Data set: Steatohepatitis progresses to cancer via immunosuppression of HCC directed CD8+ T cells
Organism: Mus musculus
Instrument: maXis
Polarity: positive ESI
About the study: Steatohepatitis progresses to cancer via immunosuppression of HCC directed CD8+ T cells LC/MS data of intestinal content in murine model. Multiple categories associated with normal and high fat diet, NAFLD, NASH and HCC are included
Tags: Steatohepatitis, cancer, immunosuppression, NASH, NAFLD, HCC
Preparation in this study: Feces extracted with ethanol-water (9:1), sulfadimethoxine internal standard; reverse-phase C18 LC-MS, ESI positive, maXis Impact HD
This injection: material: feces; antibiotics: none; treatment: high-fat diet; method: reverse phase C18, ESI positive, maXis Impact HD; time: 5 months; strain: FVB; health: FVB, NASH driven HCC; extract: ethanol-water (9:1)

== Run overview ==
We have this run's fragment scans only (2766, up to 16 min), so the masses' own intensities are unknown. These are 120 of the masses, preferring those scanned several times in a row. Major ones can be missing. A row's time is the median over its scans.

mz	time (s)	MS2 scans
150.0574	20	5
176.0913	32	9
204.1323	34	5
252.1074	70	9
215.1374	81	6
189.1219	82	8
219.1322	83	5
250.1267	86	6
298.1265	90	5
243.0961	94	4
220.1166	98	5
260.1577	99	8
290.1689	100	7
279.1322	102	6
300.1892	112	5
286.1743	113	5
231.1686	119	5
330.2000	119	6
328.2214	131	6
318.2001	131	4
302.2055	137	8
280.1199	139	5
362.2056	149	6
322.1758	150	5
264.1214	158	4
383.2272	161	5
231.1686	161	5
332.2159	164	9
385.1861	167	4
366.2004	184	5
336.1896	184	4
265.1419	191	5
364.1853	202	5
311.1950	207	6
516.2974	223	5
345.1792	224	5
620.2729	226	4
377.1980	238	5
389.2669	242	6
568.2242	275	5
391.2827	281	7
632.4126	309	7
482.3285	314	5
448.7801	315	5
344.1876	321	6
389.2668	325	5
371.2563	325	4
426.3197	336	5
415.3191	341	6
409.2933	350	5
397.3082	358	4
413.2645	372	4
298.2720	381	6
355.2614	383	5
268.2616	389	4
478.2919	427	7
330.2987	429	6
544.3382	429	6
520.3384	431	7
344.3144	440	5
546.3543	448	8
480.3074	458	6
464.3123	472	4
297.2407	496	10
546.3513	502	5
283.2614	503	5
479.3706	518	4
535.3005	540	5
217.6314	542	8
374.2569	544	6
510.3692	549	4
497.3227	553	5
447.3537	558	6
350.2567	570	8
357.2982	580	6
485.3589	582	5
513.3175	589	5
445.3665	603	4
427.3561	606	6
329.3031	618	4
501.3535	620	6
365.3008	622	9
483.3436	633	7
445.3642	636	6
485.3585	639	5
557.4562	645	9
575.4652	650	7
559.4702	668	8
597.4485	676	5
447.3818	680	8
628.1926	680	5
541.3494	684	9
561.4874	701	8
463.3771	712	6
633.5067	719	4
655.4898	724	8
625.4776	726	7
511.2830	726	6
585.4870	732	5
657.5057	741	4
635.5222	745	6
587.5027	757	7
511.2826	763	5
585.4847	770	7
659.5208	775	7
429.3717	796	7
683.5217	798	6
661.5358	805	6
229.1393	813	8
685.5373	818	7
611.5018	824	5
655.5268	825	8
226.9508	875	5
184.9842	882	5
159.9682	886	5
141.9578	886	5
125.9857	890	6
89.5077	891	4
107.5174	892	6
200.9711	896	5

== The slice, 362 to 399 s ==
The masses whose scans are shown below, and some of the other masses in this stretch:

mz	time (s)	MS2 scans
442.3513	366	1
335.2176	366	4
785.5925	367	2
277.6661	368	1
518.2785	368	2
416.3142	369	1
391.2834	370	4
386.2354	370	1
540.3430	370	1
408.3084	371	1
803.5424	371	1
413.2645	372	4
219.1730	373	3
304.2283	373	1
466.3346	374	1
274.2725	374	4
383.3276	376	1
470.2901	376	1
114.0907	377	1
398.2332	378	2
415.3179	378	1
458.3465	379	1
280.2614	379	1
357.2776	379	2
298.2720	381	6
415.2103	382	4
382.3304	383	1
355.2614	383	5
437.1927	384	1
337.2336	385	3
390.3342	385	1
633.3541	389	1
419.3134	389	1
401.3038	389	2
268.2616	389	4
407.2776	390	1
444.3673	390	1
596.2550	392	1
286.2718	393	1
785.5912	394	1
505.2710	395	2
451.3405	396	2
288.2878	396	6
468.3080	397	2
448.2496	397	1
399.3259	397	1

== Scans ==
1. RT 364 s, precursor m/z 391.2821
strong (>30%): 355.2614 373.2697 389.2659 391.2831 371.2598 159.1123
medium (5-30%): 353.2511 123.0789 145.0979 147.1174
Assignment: Best ion formula, uncertain: C24H39O4+.

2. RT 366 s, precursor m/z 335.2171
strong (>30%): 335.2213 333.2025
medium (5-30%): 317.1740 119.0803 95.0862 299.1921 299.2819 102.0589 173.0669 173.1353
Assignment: Best ion formula, uncertain: C20H31O4+. A better scan would help confirm this.

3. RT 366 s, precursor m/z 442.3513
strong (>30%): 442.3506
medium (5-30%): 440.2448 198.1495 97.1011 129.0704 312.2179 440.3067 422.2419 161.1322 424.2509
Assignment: Best ion formula, uncertain: C25H48NO5+. A better scan would help confirm this.

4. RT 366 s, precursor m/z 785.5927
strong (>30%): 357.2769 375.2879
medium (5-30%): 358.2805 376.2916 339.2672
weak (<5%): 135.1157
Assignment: The ion is C48H81O8+.
Annotated peaks: 375.2879 = C24H39O3+ | 357.2769 = C24H37O2+ | 339.2672 = C24H35O+ | 135.1157 = C10H15+

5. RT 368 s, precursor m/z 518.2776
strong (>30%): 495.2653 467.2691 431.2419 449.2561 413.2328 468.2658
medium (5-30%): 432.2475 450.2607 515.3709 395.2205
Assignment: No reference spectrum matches. No confident formula.

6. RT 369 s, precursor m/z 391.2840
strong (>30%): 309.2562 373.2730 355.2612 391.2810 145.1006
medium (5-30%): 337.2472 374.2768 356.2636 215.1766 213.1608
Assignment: Tentative: 12-Ketolithocholic acid (C24H38O4, [M+H]+), CC(CCC(=O)O)C1CCC2C3CCC4CC(O)CCC4(C)C3CC(=O)C12C, or a close isomer.
Annotated peaks: 391.2810 = C24H39O4+ precursor | 373.2730 = C24H37O3+ | 355.2612 = C24H35O2+ | 309.2562 = C23H33+ | 215.1766 = C16H23+ | 213.1608 = C16H21+ | 145.1006 = C11H13+

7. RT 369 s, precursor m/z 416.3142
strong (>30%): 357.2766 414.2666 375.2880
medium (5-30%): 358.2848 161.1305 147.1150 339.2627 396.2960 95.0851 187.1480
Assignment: Best ion formula, uncertain: C26H42NO3+.
Annotated peaks: 375.2880 = C24H39O3+ | 357.2766 = C24H37O2+ | 187.1480 = C14H19+ | 161.1305 = C12H17+ | 147.1150 = C11H15+ | 95.0851 = C7H11+

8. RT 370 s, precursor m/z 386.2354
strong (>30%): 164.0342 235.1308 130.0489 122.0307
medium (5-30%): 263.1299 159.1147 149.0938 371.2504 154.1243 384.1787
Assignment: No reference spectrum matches. Candidate ion formulas, none certain: C20H36NO4S+ 0.42.

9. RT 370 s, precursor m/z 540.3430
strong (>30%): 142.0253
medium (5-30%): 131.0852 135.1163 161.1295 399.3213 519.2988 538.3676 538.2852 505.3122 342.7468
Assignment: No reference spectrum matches. No confident formula. Neutral losses: C2H8NO4P to 399.3213. Low-mass fragments fit 135.1163 C10H15+, 131.0852 C10H11+.

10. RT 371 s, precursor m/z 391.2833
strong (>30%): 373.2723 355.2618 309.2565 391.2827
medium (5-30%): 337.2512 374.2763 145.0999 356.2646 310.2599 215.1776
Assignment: Formula C24H38O4, ion [M+H]+. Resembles 12-Ketolithocholic acid (CC(CCC(=O)O)C1CCC2C3CCC4CC(O)CCC4(C)C3CC(=O)C12C) but not peak for peak; possibly an isomer.
Annotated peaks: 391.2827 = C24H39O4+ precursor | 373.2723 = C24H37O3+ | 355.2618 = C24H35O2+ | 337.2512 = C24H33O+ | 309.2565 = C23H33+ | 215.1776 = C16H23+ | 145.0999 = C11H13+

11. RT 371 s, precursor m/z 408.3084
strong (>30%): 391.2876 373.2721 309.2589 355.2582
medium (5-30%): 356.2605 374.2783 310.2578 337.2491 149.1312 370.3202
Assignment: Elutes with scan 6, and the two masses fit one molecule, C24H38O4, as [M+H]+ there and [M+NH4]+ here. That would make the ion C24H42NO4+.

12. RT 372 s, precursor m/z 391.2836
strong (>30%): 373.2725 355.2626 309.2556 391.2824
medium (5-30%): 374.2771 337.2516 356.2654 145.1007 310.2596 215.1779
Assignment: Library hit: 12-Ketolithocholic acid; C24H38O4; [M+H]+; CC(CCC(=O)O)C1CCC2C3CCC4CC(O)CCC4(C)C3CC(=O)C12C. Compound class: Lipids and lipid-like molecules / Steroids and steroid derivatives.
Annotated peaks: 391.2824 = C24H39O4+ precursor | 373.2725 = C24H37O3+ | 355.2626 = C24H35O2+ | 337.2516 = C24H33O+ | 309.2556 = C23H33+ | 215.1779 = C16H23+ | 145.1007 = C11H13+

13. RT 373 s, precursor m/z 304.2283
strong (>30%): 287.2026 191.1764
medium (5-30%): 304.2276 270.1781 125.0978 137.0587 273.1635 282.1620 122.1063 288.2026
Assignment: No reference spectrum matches. No confident formula. Neutral losses: NH3 to 287.2026.

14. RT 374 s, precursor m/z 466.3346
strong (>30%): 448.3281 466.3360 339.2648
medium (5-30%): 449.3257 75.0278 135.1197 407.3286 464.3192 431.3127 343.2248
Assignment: Best ion formula, uncertain: C27H48NO3S+. A better scan would help confirm this.

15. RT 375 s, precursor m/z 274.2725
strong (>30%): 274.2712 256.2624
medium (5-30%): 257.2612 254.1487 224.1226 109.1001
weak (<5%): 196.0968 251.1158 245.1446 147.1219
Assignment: Best ion formula, uncertain: C16H36NO2+.
Annotated peaks: 274.2712 = C16H36NO2+ precursor | 256.2624 = C16H34NO+ | 109.1001 = C8H13+

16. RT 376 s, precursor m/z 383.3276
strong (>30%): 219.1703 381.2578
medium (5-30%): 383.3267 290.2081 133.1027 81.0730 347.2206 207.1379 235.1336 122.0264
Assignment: Best ion formula, uncertain: C27H43O+. A better scan would help confirm this. Much of the strong signal is not assigned to this ion.

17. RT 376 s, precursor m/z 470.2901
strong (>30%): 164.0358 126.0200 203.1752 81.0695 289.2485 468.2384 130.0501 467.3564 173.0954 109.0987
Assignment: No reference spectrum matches. No confident formula. Low-mass fragments fit 81.0695 C6H9+.

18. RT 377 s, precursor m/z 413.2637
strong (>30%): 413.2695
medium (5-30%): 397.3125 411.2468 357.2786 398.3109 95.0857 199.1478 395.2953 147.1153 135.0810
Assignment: Elutes with scan 12, and the two masses fit one molecule, C24H38O4, as [M+H]+ there and [M+Na]+ here. Going by this scan only: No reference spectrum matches. No confident formula. Low-mass fragments fit 95.0857 C7H11+.

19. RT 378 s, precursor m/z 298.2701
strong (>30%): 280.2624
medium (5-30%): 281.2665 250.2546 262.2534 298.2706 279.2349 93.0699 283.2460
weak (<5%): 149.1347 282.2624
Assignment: Best ion formula, uncertain: C18H36NO2+. A better scan would help confirm this.
Annotated peaks: 298.2706 = C18H36NO2+ precursor | 280.2624 = C18H34NO+ | 262.2534 = C18H32N+ | 93.0699 = C7H9+

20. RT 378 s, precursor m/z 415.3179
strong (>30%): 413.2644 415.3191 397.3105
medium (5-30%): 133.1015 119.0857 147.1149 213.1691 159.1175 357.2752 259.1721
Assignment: Best ion formula, uncertain: C27H43O3+.

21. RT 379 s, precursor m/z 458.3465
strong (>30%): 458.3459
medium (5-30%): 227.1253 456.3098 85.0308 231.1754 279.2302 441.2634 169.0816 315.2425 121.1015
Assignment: The ion is C25H48NO6+. A better scan would help confirm this.

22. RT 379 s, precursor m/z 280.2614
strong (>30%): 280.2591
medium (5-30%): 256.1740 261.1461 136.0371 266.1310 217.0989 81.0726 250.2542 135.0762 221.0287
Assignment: Best ion formula, uncertain: C18H34NO+. A better scan would help confirm this. Much of the strong signal is not assigned to this ion.

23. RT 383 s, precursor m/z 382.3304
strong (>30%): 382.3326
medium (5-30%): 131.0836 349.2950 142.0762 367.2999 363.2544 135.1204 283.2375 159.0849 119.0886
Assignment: Best ion formula, uncertain: C23H44NO3+.

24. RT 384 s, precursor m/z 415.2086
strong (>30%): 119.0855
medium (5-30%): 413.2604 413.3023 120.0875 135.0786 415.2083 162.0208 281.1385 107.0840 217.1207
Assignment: Best ion formula, uncertain: C22H32NaO6+.
Annotated peaks: 415.2083 = C22H32NaO6+ precursor | 281.1385 = C15H21O5+ | 119.0855 = C9H11+
Candidates for C22H32O6 [M+Na]+, with the chance of each: CC(=O)OC1(C)C(OC(=O)C2(C)OC2C)CCC2(C)CC(=O)C(=C(C)C)CC21 (0.36) | none of these (0.64)

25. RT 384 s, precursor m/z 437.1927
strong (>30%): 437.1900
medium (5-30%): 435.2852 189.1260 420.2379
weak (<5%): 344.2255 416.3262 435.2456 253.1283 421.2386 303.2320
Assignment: Best ion formula, uncertain: C24H30NaO6+. A better scan would help confirm this.

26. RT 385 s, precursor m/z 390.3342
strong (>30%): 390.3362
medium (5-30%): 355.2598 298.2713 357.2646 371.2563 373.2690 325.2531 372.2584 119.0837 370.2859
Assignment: Best ion formula, uncertain: C25H44NO2+. A better scan would help confirm this. Much of the strong signal is not assigned to this ion.

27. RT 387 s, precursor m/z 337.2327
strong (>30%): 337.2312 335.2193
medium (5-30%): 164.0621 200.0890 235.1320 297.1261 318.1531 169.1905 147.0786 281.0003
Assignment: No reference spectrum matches. No confident formula.

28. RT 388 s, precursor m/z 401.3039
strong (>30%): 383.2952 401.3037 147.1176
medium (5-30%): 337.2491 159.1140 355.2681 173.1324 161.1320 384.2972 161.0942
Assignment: The ion is C26H41O3+. Class: Steroids and steroid derivatives.
Annotated peaks: 401.3037 = C26H41O3+ precursor | 383.2952 = C26H39O2+ | 337.2491 = C24H33O+ | 173.1324 = C13H17+ | 161.1320 = C12H17+ | 161.0942 = C11H13O+ | 147.1176 = C11H15+

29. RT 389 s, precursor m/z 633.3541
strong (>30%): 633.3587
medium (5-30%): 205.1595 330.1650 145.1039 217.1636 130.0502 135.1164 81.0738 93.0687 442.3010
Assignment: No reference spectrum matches. No confident formula. Low-mass fragments fit 135.1164 C10H15+.

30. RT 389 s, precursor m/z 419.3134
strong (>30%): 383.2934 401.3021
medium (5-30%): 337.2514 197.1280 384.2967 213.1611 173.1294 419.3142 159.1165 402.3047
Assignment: C26H43O4+; most likely C26H42O4 as [M+H]+. No structure assigned. Class: Steroids and steroid derivatives.
Annotated peaks: 419.3142 = C26H43O4+ precursor | 401.3021 = C26H41O3+ | 383.2934 = C26H39O2+ | 337.2514 = C24H33O+ | 213.1611 = C16H21+ | 159.1165 = C12H15+

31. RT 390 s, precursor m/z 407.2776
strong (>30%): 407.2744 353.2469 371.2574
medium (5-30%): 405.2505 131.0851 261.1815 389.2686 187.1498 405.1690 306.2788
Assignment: The ion is C24H39O5+.

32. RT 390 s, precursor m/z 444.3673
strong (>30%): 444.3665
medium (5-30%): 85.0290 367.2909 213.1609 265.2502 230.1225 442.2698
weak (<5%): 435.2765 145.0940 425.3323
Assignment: Best ion formula, uncertain: C25H50NO5+.

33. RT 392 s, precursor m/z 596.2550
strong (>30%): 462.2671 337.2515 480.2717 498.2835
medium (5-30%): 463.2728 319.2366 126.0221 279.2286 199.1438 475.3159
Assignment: Tentatively 3-Sulfocholyltaurine, CC(CCC(=O)NCCS(=O)(=O)O)C1CCC2C3C(O)CC4CC(OS(=O)(=O)O)CCC4(C)C3CC(O)C12C or a related isomer (C26H45NO10S2, [M+H]+). Class: Steroids and steroid derivatives.
Annotated peaks: 498.2835 = C26H44NO6S+ | 279.2286 = C18H31O2+ | 126.0221 = C2H8NO3S+
Candidates for C26H45NO10S2 [M+H]+, with the chance of each: 3-Sulfocholyltaurine, CC(CCC(=O)NCCS(=O)(=O)O)C1CCC2C3C(O)CC4CC(OS(=O)(=O)O)CCC4(C)C3CC(O)C12C (0.32) | CC(CCC(=O)NCCS(=O)(=O)O)C1CCC2C3C(OS(=O)(=O)O)CC4CC(O)CCC4(C)C3CC(O)C12C (0.07) | CC(CCC(=O)NCCS(=O)(=O)O)C1CCC2C3C(OS(=O)(=O)O)C(O)C4CC(O)CCC4(C)C3CCC12C (0.03) | none of these (0.58)

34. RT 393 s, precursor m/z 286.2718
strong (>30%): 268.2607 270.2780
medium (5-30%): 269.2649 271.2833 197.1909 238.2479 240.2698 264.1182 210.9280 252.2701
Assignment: C17H36NO2+; most likely C17H35NO2 as [M+H]+. No structure assigned. A better scan would help confirm this.
Annotated peaks: 268.2607 = C17H34NO+ | 197.1909 = C13H25O+

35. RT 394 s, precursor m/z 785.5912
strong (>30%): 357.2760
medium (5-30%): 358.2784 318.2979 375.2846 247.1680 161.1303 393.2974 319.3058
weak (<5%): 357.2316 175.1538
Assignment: The ion is C48H81O8+.
Annotated peaks: 393.2974 = C24H41O4+ | 375.2846 = C24H39O3+ | 357.2760 = C24H37O2+ | 247.1680 = C16H23O2+ | 161.1303 = C12H17+

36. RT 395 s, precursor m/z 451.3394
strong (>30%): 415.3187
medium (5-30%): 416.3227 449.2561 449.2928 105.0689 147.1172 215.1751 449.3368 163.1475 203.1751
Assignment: Best ion formula, uncertain: C27H47O5+. Class: Steroids and steroid derivatives.
Annotated peaks: 415.3187 = C27H43O3+ | 163.1475 = C12H19+ | 147.1172 = C11H15+ | 105.0689 = C8H9+

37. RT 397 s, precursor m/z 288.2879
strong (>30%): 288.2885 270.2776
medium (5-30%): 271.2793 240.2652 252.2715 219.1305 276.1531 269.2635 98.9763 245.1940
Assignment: Best ion formula, uncertain: C17H38NO2+.

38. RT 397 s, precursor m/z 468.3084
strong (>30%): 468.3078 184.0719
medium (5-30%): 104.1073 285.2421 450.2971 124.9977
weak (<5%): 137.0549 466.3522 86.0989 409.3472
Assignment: LPC 14:0, C22H46NO7P, [M+H]+; lysophosphatidylcholine by its class-specific fragments.
Annotated peaks: 468.3078 = C22H47NO7P+ precursor | 450.2971 = C22H45NO6P+ | 285.2421 = C17H33O3+ | 184.0719 = C5H15NO4P+ | 124.9977 = C2H6O4P+ | 104.1073 = C5H14NO+

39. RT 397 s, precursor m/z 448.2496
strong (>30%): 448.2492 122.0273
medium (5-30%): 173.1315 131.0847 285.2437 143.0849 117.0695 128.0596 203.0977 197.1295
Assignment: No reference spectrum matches. No confident formula. Low-mass fragments fit 143.0849 C11H11+, 117.0695 C9H9+.

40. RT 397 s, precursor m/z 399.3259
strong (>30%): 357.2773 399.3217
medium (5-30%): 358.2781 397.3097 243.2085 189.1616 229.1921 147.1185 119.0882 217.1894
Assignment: Best ion formula, uncertain: C27H43O2+.
Annotated peaks: 399.3217 = C27H43O2+ precursor | 357.2773 = C24H37O2+ | 243.2085 = C18H27+ | 229.1921 = C17H25+ | 189.1616 = C14H21+
Candidates for C27H42O2 [M+H]+, with the chance of each: CC(CCC(=O)C1CC1)C1CCC2C3CC=C4CC(O)CCC4(C)C3CCC12C (0.14) | CC(CCCC(C=O)C=O)C1CCC2C3CCC4=CCCCC4(C)C3CCC12C (0.05) | CC(C)=CC(=O)CC(C)C1CCC2C3CC=C4CC(O)CCC4(C)C3CCC12C (0.05) | C=CCC1CC2CC=CCC2(C)C2CCC3(C)C(C(C)CCC(=O)O)CCC3C12 (0.03) | none of these (0.73)

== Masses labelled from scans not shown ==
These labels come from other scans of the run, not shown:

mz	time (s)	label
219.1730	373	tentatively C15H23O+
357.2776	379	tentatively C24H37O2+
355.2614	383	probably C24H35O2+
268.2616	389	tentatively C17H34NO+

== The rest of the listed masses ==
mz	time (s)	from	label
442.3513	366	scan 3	tentatively C25H48NO5+
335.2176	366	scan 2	tentatively C20H31O4+
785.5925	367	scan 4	C48H81O8+
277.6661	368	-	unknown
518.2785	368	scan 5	unknown
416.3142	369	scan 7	tentatively C26H42NO3+
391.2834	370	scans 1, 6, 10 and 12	putatively 12-Ketolithocholic acid, C24H38O4 [M+H]+
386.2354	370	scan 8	unknown
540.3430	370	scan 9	unknown
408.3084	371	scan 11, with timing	probably [M+NH4]+ of the molecule that gives 391.2834 (putatively 12-Ketolithocholic acid)
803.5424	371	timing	probably [2M+Na]+ of the molecule that gives 391.2834 (putatively 12-Ketolithocholic acid)
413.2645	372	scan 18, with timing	probably [M+Na]+ of the molecule that gives 391.2834 (putatively 12-Ketolithocholic acid)
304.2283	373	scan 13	unknown
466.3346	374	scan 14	tentatively C27H48NO3S+
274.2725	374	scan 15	tentatively C16H36NO2+
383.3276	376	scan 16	tentatively C27H43O+ (the spectrum may be mixed)
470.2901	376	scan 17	unknown
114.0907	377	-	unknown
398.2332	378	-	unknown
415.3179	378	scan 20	tentatively C27H43O3+
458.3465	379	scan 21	probably C25H48NO6+
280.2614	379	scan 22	tentatively C18H34NO+ (the spectrum may be mixed)
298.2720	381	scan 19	tentatively C18H36NO2+
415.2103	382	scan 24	tentatively C22H32NaO6+
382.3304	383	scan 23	tentatively C23H44NO3+
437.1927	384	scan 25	tentatively C24H30NaO6+
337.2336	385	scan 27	unknown
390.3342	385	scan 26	tentatively C25H44NO2+ (the spectrum may be mixed)
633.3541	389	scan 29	unknown
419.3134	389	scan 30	probably C26H42O4 [M+H]+
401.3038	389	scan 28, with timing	probably [M+H-H2O]+ of the molecule that gives 419.3134 (C26H42O4)
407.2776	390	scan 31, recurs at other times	probably C24H39O5+ (perhaps background, or a peak's tail)
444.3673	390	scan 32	tentatively C25H50NO5+
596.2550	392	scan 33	tentatively 3-Sulfocholyltaurine or an isomer, C26H45NO10S2 [M+H]+
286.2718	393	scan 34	probably C17H35NO2 [M+H]+
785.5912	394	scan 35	C48H81O8+
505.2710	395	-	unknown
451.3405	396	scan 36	tentatively C27H47O5+
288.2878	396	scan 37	tentatively C17H38NO2+
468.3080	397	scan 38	LPC 14:0, C22H46NO7P [M+H]+
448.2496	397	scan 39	unknown
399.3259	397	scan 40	tentatively C27H43O2+

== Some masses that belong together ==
- At 370 s, 4 masses probably come from one molecule, putatively 12-Ketolithocholic acid (C24H38O4): 391.2834 [M+H]+, 413.2645 [M+Na]+, 408.3084 [M+NH4]+ and 803.5424 [2M+Na]+.
- At 389 s, 2 masses probably come from one molecule, C26H42O4: 419.3134 [M+H]+ and 401.3038 [M+H-H2O]+.